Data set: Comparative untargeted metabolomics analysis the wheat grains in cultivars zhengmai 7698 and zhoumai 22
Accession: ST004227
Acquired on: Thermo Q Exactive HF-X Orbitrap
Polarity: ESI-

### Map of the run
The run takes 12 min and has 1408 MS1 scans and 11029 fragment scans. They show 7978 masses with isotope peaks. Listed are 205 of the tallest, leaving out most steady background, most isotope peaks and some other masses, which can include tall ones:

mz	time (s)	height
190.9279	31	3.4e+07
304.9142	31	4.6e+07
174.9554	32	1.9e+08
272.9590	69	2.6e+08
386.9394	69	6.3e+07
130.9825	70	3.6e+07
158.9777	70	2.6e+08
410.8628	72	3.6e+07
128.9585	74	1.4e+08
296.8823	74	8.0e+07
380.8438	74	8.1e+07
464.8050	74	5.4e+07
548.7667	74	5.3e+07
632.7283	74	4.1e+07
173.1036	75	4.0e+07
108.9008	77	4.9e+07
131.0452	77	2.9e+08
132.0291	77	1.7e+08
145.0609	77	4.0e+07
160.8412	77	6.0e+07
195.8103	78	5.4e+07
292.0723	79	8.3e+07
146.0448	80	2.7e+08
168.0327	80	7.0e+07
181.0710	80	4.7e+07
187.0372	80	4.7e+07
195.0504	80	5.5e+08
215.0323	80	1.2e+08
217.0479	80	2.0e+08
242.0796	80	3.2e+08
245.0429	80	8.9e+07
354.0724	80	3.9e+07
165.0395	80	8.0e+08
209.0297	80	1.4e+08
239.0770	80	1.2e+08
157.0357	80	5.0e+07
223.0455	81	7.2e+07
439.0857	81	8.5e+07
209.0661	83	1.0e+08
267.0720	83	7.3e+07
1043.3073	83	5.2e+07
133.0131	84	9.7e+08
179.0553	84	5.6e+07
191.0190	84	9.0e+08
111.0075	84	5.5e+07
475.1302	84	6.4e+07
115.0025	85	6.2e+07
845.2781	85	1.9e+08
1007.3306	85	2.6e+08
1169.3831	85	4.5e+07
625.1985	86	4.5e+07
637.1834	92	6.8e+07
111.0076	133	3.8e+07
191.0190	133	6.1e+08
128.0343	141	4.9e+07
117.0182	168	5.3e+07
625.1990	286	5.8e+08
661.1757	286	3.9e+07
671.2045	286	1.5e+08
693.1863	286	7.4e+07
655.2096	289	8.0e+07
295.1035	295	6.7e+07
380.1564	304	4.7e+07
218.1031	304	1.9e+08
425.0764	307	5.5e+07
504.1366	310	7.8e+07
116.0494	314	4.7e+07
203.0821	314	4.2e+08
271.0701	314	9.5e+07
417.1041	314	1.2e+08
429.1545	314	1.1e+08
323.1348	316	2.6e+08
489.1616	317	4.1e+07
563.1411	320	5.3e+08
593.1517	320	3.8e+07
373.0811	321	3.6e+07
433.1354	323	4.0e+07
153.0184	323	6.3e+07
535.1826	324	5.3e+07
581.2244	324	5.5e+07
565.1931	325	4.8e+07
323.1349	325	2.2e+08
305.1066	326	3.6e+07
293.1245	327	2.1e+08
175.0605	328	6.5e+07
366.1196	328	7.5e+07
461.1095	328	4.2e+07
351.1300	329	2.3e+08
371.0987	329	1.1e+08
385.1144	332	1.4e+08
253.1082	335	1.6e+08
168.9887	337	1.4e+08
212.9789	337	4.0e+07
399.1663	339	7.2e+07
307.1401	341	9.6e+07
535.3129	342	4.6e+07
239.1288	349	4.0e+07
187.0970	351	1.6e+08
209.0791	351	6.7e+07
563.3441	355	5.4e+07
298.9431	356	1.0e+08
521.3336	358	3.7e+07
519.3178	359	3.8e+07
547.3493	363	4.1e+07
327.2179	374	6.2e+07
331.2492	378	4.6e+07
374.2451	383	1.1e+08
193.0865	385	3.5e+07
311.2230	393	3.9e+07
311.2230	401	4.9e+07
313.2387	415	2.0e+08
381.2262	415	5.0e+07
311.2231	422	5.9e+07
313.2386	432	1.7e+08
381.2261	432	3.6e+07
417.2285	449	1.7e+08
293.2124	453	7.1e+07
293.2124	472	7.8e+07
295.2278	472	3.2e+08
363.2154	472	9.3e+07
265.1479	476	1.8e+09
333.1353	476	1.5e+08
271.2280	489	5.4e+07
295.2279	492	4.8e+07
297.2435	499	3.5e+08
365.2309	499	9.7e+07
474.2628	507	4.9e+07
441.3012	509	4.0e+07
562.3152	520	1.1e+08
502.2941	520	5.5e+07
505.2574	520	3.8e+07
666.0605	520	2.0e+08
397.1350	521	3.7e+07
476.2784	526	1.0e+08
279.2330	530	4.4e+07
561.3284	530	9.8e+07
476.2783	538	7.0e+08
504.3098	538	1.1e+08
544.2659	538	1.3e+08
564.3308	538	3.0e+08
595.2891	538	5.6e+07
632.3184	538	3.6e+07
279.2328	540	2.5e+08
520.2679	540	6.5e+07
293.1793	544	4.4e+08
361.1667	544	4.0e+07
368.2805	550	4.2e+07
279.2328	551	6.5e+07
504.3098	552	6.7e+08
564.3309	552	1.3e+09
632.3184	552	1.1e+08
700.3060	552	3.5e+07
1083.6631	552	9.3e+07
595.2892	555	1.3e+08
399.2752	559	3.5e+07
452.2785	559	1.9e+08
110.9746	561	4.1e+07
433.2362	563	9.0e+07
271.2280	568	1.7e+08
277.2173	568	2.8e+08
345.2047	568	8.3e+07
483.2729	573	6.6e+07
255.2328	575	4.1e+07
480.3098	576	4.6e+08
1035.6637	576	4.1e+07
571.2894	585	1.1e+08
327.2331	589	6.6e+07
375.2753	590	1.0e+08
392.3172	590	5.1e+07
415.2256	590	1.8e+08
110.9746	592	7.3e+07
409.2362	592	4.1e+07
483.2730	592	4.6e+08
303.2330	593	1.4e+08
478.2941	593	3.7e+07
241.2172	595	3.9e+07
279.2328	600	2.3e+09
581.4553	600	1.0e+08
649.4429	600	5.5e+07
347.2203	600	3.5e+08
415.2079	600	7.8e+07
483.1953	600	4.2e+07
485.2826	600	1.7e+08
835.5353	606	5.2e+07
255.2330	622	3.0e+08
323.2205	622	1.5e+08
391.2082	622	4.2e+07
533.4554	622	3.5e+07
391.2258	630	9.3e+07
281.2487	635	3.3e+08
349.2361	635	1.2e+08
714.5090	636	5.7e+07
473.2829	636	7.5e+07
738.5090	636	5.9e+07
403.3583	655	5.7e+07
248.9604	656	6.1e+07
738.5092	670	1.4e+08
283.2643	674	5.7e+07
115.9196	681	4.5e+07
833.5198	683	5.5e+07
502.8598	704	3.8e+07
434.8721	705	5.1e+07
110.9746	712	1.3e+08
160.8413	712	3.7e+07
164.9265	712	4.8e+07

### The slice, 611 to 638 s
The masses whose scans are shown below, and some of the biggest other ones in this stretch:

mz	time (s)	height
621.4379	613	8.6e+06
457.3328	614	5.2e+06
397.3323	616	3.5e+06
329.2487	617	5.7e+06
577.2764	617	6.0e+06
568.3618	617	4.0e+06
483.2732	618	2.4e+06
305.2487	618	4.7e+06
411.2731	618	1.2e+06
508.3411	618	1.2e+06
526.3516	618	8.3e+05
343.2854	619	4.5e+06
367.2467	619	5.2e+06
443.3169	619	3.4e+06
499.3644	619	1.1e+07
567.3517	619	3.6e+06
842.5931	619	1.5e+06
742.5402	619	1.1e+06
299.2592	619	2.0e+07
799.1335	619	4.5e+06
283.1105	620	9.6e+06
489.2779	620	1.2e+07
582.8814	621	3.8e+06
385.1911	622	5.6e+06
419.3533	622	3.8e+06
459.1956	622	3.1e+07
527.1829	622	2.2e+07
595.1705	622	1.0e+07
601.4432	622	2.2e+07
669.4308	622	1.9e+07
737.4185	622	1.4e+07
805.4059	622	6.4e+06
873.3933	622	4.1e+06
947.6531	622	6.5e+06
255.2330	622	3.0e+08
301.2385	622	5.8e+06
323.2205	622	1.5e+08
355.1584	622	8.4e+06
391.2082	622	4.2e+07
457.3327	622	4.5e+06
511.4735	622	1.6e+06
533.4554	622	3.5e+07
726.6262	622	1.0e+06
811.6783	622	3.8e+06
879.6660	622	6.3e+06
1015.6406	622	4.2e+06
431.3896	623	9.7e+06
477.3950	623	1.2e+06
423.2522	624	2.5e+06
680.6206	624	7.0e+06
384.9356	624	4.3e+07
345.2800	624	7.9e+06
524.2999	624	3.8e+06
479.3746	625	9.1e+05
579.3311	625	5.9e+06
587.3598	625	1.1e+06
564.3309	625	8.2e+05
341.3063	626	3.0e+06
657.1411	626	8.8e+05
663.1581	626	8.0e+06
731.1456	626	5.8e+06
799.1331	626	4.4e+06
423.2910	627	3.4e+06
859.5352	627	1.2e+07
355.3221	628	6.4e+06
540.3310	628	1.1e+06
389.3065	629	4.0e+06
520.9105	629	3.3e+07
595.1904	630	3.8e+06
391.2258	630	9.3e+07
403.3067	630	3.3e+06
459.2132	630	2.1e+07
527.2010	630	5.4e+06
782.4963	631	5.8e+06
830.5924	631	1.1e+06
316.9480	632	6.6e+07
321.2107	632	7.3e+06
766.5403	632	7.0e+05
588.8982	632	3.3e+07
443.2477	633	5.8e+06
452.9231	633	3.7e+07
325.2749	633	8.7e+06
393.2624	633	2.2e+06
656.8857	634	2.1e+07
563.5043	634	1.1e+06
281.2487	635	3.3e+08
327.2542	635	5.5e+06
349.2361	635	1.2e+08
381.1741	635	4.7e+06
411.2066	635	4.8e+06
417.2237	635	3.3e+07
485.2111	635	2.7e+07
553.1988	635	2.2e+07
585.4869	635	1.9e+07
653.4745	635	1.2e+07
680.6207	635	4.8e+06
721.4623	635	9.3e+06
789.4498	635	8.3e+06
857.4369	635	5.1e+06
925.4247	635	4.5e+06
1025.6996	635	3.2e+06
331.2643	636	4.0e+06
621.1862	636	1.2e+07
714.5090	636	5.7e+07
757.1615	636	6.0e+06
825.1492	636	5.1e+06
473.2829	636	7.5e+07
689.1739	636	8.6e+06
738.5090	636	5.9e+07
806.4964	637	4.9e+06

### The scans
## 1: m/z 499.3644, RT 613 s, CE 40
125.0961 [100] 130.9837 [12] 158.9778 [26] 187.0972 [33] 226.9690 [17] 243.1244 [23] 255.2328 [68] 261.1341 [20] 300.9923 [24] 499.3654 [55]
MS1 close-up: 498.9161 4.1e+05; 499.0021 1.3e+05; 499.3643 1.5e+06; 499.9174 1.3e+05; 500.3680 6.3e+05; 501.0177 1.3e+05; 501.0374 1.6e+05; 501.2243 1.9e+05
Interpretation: No formula scored well. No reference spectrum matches.

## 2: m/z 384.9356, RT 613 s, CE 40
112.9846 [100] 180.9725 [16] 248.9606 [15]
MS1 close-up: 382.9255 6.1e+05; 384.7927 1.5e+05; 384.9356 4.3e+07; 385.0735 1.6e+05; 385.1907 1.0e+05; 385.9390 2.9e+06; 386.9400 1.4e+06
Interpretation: Probably not a sample metabolite as such: salt cluster ion, C6O6F9Na2-.

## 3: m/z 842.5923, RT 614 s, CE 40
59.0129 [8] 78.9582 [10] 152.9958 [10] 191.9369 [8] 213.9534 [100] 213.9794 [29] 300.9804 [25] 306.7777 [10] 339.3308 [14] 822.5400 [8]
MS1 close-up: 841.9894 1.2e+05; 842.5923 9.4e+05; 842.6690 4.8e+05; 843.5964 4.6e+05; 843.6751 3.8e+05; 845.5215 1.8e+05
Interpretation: Best ion formula, uncertain: C46H85NO10P-.
Peak formulas, by exact mass: 59.0129: C2H3O2-; 78.9582: O3P-

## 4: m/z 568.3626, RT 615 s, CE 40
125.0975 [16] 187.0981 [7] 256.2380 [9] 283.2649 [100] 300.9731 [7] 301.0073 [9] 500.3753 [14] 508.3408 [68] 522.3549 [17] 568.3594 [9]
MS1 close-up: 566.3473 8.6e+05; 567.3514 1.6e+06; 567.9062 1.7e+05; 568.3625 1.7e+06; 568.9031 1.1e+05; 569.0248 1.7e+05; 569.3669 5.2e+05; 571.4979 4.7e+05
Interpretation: Composition C27H55NO9P-; not identified further.

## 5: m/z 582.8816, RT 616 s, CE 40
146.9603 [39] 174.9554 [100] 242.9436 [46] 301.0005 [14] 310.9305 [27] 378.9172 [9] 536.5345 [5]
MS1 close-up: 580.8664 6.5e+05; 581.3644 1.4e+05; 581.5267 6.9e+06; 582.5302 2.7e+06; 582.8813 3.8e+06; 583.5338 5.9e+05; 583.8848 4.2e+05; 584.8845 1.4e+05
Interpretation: Likely inorganic or metal-containing ion.

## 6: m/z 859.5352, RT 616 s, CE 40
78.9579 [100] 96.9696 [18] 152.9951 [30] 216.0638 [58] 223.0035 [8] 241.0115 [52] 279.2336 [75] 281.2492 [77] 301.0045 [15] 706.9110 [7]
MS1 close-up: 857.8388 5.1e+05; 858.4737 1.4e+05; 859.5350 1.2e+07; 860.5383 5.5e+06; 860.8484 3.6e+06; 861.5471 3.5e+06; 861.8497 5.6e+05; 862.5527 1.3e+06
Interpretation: Composition C45H80O13P-; not identified further. A better scan would help confirm this.

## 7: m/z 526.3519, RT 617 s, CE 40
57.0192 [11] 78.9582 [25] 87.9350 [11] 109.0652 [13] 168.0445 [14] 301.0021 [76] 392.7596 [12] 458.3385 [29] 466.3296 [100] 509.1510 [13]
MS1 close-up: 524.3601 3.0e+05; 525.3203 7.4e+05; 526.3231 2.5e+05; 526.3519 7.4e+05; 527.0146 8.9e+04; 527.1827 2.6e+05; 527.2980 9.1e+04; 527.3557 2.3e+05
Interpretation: Best ion formula, uncertain: C25H53NO8P-. Another ion of the same compound would help confirm this.

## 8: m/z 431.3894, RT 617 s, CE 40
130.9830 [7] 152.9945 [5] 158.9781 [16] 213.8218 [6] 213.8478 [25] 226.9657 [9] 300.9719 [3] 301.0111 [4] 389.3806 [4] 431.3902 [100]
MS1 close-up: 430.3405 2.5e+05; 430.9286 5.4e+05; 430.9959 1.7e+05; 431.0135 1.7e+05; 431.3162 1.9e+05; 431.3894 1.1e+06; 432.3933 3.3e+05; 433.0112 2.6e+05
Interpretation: No formula scored well. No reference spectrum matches.

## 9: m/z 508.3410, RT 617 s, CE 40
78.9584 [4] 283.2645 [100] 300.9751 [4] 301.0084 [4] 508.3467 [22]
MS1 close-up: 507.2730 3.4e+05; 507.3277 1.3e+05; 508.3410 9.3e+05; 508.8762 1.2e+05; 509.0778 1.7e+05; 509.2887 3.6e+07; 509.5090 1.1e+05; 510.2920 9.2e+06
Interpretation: Best ion formula, uncertain: C25H51NO7P-.

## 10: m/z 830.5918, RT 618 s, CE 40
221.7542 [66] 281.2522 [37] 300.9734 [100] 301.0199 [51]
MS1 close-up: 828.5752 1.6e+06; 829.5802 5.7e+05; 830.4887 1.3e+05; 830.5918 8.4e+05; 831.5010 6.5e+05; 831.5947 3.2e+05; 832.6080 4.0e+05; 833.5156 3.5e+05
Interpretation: Composition C45H85NO10P-; not identified further.

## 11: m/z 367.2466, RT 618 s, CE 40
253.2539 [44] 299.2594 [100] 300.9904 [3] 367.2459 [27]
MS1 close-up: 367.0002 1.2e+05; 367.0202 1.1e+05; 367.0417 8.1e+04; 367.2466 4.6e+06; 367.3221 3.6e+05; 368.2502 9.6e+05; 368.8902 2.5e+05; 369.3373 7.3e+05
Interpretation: Best ion formula, uncertain: C21H35O5-.

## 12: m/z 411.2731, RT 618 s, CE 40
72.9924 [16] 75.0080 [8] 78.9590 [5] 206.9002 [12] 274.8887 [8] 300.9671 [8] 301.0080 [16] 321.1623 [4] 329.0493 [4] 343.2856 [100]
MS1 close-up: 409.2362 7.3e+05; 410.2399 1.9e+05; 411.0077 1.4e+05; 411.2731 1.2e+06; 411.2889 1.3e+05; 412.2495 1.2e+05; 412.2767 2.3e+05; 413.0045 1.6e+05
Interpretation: Best ion formula, uncertain: C21H40NaO6-. Another ion of the same compound would help confirm this.

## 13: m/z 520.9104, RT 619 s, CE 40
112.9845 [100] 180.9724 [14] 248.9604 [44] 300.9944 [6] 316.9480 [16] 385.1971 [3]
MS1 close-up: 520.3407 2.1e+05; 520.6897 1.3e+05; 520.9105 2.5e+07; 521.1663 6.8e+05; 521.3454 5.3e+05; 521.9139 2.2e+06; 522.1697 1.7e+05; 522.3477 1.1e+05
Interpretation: Likely inorganic or metal-containing ion.

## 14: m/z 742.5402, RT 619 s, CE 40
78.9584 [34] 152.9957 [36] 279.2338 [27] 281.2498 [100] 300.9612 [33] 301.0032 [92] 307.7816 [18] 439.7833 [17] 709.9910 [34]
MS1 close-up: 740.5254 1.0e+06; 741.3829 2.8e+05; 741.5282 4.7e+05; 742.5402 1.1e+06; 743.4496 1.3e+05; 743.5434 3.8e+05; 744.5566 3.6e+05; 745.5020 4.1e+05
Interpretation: Best ion formula, uncertain: C41H77NO8P-.

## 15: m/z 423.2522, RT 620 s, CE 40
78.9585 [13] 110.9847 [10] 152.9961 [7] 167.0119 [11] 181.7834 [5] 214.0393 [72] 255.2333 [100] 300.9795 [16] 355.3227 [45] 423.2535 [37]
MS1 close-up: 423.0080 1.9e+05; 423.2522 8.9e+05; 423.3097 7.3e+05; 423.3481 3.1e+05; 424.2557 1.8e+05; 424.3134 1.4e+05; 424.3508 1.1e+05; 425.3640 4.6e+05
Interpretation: Best ion formula, uncertain: C20H40O7P-. The spectrum may be mixed.

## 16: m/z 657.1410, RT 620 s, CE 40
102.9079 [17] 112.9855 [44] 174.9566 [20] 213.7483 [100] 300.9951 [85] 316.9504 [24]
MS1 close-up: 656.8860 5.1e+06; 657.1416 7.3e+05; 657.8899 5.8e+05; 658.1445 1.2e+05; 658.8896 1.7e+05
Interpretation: Likely inorganic or metal-containing ion. The spectrum may be mixed.

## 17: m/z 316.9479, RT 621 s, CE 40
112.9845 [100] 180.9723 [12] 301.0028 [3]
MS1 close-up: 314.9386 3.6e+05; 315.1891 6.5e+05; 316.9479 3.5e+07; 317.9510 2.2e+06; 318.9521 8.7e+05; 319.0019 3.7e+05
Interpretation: Probably not a sample metabolite as such: salt cluster ion, C5HO6F6Na2-.

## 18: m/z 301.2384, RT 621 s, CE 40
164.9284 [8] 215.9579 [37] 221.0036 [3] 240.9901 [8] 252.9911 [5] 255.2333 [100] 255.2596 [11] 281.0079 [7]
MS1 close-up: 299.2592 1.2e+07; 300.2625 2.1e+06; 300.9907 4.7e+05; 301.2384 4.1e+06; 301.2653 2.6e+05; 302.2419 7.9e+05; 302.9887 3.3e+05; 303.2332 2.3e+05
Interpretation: Composition C17H33O4-; not identified further.

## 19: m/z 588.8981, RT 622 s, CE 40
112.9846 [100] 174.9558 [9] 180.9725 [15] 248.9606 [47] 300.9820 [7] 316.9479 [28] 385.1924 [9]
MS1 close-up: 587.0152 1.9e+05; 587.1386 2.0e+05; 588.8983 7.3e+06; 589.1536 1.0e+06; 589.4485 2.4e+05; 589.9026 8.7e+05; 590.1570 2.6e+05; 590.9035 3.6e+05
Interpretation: Likely inorganic or metal-containing ion.

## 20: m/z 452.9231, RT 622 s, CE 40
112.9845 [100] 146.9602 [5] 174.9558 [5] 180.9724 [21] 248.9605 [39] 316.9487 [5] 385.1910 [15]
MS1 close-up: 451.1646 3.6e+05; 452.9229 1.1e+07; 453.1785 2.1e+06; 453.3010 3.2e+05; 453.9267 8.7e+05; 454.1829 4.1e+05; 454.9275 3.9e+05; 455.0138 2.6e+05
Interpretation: Likely inorganic or metal-containing ion.

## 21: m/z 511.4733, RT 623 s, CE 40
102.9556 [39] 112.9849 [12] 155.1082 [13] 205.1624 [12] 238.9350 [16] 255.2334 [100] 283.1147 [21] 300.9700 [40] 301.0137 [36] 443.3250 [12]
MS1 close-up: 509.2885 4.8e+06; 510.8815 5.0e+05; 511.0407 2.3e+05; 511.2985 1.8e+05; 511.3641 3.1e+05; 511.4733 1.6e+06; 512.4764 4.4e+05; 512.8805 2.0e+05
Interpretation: Elutes with scan 18, and together they fit one molecule, C16H32O2, as [M+HCOO]- there and [2M-H]- here. That would make the ion C32H63O4-.

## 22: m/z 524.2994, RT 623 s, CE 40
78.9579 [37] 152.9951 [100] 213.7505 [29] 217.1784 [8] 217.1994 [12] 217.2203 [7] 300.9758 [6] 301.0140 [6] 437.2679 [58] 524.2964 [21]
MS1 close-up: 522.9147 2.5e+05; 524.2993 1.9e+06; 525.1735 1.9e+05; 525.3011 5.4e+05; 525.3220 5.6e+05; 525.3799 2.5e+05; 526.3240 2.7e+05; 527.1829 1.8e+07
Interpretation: Probably LPS 18:0, C24H48NO9P, as [M-H]-.
Peak formulas, by exact mass: 78.9579: O3P-; 152.9951: C3H6O5P-; 524.2964: precursor

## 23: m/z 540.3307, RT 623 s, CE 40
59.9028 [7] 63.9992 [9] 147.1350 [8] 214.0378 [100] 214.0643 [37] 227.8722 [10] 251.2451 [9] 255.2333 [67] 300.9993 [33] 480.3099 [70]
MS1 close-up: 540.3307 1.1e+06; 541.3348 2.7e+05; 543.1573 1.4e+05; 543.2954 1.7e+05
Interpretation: Lipid LPC 16:0 (C24H50NO7P, [M+HCOO]-); chains and positions are not fixed.

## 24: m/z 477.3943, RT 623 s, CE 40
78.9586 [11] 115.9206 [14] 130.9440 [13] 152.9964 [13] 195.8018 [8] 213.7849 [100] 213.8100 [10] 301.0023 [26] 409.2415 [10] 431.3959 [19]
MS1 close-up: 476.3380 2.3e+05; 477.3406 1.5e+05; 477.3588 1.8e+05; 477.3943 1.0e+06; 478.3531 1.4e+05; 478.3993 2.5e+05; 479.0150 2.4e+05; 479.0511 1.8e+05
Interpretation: Best ion formula, uncertain: C30H53O4-. Another ion of the same compound would help confirm this. Some main peaks are unassigned, so the spectrum may be mixed.

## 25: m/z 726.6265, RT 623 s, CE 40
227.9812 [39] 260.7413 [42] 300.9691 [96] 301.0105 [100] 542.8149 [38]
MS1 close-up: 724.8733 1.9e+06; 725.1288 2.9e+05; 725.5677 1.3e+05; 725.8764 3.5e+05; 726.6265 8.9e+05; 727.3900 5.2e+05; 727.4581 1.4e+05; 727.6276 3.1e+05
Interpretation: Best ion formula, uncertain: C43H84NO7-. Another ion of the same compound would help confirm this. Some main peaks are unassigned, so the spectrum may be mixed.

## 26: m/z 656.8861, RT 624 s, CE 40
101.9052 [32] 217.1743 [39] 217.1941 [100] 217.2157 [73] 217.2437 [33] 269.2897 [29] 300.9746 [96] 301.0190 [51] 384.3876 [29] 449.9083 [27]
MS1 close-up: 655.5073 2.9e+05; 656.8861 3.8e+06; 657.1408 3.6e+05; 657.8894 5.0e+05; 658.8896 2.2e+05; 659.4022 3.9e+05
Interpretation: Likely inorganic or metal-containing ion. A better scan would help confirm this.

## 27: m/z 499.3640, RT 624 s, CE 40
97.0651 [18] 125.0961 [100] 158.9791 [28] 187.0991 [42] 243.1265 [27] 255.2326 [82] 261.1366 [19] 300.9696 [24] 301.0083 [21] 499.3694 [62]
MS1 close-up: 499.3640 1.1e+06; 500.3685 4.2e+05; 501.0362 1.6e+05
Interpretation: No formula scored well. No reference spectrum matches.

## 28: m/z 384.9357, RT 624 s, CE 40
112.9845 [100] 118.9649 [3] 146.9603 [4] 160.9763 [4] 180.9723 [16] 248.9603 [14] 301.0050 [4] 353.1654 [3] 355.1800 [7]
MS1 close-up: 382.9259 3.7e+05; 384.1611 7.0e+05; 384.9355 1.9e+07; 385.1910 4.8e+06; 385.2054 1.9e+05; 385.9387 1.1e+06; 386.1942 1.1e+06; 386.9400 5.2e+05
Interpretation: Probably not a sample metabolite as such: salt cluster ion, C6O6F9Na2-.

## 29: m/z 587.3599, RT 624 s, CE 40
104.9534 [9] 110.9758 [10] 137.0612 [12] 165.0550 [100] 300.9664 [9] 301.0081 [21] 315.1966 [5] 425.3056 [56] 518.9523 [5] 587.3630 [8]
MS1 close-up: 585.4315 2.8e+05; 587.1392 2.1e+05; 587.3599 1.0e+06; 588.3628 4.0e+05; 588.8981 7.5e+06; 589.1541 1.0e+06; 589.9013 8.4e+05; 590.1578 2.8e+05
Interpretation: Ion C34H51O8-, likely [M-H]- of C34H52O8; structure open.
Peak formulas, by exact mass: 165.0550: C9H9O3-

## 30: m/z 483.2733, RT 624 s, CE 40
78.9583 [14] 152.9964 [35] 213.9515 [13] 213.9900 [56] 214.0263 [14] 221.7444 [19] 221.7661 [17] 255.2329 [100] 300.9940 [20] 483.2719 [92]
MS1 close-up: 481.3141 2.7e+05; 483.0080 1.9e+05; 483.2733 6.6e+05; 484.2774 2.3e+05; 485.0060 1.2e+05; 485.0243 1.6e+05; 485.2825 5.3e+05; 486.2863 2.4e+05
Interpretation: Composition C22H44O9P-; not identified further.

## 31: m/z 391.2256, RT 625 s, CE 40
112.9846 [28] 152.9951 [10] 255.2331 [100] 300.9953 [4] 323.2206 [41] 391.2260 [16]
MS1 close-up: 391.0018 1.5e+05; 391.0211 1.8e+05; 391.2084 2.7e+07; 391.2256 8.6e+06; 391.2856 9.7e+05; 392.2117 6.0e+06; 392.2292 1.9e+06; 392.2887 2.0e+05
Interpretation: Best ion formula, uncertain: C19H36O6P-. A better scan would help confirm this. The spectrum may be mixed.

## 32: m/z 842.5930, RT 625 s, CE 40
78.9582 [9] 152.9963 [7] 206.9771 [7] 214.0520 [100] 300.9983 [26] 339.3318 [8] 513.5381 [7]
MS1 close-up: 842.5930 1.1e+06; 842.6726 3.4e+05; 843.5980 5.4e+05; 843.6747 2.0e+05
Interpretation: Best ion formula, uncertain: C46H85NO10P-.

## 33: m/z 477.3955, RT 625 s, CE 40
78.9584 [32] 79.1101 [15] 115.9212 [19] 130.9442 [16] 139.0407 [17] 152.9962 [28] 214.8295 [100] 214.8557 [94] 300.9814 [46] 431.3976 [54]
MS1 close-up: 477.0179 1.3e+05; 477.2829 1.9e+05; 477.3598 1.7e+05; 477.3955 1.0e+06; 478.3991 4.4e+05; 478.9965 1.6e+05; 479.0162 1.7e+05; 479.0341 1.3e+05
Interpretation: Composition C30H53O4-; not identified further. Another ion of the same compound would help confirm this. Some main peaks are unassigned, so the spectrum may be mixed.

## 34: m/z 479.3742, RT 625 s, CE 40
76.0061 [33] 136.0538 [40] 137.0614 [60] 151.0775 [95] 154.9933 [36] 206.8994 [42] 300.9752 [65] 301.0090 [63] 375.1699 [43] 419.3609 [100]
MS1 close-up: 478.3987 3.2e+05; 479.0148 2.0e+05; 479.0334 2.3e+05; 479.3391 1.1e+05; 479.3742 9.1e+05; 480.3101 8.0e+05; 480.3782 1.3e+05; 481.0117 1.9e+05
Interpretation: Best ion formula, uncertain: C29H51O5-. Another ion of the same compound would help confirm this.

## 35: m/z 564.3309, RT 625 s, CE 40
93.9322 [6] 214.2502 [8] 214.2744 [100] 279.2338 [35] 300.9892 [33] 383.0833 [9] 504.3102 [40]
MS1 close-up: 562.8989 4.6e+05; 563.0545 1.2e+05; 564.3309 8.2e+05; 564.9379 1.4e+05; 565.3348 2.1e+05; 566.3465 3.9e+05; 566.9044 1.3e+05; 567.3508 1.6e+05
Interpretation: Best ion formula, uncertain: C27H51NO9P-.

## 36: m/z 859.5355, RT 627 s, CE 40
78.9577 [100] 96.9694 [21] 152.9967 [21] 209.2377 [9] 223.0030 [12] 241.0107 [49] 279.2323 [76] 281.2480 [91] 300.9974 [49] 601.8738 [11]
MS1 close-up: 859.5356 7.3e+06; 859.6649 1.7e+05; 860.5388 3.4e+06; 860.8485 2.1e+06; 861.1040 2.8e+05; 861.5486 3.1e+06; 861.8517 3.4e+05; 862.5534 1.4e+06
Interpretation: Fragments are those of a phosphatidylinositol. Mass fits PI 18:1_18:2, C45H81O13P, as [M-H]-.
Peak formulas, by exact mass: 78.9577: O3P-; 96.9694: H2O4P-; 241.0107: C6H10O8P-

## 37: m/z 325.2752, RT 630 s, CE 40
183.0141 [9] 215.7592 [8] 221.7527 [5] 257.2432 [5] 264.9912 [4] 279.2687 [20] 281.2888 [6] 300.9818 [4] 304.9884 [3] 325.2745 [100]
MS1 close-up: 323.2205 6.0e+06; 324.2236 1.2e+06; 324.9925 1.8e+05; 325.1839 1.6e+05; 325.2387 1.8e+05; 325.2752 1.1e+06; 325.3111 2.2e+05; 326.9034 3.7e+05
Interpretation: Composition C20H37O3-; not identified further.

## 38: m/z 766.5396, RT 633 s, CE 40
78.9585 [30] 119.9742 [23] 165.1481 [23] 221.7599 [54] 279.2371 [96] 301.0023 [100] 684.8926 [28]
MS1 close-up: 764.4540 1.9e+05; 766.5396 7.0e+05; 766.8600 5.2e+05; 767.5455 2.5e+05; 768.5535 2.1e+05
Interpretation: Best ion formula, uncertain: C43H77NO8P-. Some main peaks are unassigned, so the spectrum may be mixed.

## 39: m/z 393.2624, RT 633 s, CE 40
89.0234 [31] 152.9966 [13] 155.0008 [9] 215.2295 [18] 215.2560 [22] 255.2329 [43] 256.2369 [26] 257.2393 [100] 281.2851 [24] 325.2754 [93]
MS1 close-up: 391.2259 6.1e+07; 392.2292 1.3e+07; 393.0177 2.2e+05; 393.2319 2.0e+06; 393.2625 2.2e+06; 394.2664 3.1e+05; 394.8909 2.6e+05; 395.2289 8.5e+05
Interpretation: No formula scored well. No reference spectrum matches. The spectrum may be mixed.

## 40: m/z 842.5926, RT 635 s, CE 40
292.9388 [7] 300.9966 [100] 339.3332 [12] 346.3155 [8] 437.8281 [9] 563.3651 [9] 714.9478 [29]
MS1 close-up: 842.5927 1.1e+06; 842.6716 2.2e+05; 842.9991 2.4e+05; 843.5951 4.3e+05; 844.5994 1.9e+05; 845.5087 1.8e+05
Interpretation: Best ion formula, uncertain: C46H85NO10P-.

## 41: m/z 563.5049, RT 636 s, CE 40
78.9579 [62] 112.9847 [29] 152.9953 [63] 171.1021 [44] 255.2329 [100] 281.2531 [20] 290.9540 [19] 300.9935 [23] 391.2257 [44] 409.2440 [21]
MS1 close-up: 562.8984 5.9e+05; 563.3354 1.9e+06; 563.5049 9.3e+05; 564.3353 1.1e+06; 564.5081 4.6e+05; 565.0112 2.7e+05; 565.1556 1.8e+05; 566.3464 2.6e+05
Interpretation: Best ion formula, uncertain: C36H67O4-. Another ion of the same compound would help confirm this. Some main peaks are unassigned, so the spectrum may be mixed. The spectrum may be mixed.

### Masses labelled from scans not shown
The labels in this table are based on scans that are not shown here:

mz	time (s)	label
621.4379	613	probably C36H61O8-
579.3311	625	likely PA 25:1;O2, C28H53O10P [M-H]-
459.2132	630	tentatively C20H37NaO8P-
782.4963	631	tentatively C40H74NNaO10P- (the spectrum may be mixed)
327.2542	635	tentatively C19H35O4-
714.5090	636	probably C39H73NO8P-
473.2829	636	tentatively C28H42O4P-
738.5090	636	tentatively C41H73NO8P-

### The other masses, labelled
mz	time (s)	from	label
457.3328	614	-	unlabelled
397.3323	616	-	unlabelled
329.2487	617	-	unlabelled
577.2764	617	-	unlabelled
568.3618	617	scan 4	probably C27H55NO9P-
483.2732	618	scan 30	probably C22H44O9P-
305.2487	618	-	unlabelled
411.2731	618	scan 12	tentatively C21H40NaO6-
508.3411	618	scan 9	tentatively C25H51NO7P-
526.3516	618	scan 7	tentatively C25H53NO8P-
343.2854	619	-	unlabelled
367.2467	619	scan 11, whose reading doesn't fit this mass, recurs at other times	unlabelled (perhaps background, or a peak's tail)
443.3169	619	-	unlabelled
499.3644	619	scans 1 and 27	unlabelled
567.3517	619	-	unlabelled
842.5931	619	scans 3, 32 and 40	tentatively C46H85NO10P-
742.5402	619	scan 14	tentatively C41H77NO8P-
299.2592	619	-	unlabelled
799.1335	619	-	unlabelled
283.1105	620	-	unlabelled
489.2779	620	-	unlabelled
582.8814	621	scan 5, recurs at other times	probably an inorganic or metal-containing ion (perhaps background, or a peak's tail)
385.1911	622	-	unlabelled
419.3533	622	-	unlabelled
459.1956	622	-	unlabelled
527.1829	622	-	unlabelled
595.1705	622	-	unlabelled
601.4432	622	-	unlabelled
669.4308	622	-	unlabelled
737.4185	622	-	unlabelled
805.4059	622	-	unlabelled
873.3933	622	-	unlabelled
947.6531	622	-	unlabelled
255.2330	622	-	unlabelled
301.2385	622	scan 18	probably C17H33O4-, which with 323.2205 and 511.4735 fits [M+HCOO]- of C16H32O2
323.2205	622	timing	probably [M-H+HCOONa]- of the molecule that gives 301.2385 (C16H32O2)
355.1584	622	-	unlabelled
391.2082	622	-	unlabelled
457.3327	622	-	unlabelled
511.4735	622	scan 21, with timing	probably [2M-H]- of the molecule that gives 301.2385 (C16H32O2)
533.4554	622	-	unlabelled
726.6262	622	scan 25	tentatively C43H84NO7- (the spectrum may be mixed)
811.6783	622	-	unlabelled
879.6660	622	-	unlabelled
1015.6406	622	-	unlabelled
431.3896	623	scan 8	unlabelled
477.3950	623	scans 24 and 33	tentatively C30H53O4- (the spectrum may be mixed)
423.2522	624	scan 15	tentatively C20H40O7P- (the spectrum may be mixed)
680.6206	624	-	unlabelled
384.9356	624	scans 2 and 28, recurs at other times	probably a salt cluster ion (perhaps background, or a peak's tail)
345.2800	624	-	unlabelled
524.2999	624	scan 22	likely LPS 18:0, C24H48NO9P [M-H]-
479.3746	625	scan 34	tentatively C29H51O5-
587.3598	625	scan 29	probably C34H52O8 [M-H]-
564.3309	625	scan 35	tentatively C27H51NO9P-
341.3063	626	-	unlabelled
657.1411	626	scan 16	probably an inorganic or metal-containing ion
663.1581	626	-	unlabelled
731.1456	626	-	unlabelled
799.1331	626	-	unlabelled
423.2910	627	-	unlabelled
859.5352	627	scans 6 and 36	PI 18:1_18:2, C45H81O13P [M-H]-
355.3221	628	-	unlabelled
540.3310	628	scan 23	likely LPC 16:0, C24H50NO7P [M+HCOO]-
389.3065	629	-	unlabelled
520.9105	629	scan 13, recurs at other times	probably an inorganic or metal-containing ion (perhaps background, or a peak's tail)
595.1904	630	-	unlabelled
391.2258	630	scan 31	tentatively C19H36O6P- (the spectrum may be mixed)
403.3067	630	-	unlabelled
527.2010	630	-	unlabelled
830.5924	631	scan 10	probably C45H85NO10P-
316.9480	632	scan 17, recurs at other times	probably a salt cluster ion (perhaps background, or a peak's tail)
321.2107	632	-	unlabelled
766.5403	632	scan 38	tentatively C43H77NO8P- (the spectrum may be mixed)
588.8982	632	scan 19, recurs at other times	probably an inorganic or metal-containing ion (perhaps background, or a peak's tail)
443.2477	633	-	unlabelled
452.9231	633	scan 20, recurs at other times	probably an inorganic or metal-containing ion (perhaps background, or a peak's tail)
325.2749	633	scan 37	probably C20H37O3-
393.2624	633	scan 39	unlabelled
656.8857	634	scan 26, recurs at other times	probably an inorganic or metal-containing ion (perhaps background, or a peak's tail)
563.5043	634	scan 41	tentatively C36H67O4- (the spectrum may be mixed)
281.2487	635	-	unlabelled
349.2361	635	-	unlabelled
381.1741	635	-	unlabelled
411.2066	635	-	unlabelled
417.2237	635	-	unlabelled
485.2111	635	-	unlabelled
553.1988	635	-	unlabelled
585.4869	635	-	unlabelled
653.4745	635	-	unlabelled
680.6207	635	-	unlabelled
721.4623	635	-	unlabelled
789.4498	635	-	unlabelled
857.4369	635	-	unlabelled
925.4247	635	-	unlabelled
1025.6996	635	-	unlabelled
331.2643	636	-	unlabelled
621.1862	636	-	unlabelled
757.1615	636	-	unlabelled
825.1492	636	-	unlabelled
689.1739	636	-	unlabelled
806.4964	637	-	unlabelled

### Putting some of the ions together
- At 622 s, 3 masses probably come from one molecule, C16H32O2: 301.2385 [M+HCOO]-, 323.2205 [M-H+HCOONa]- and 511.4735 [2M-H]-.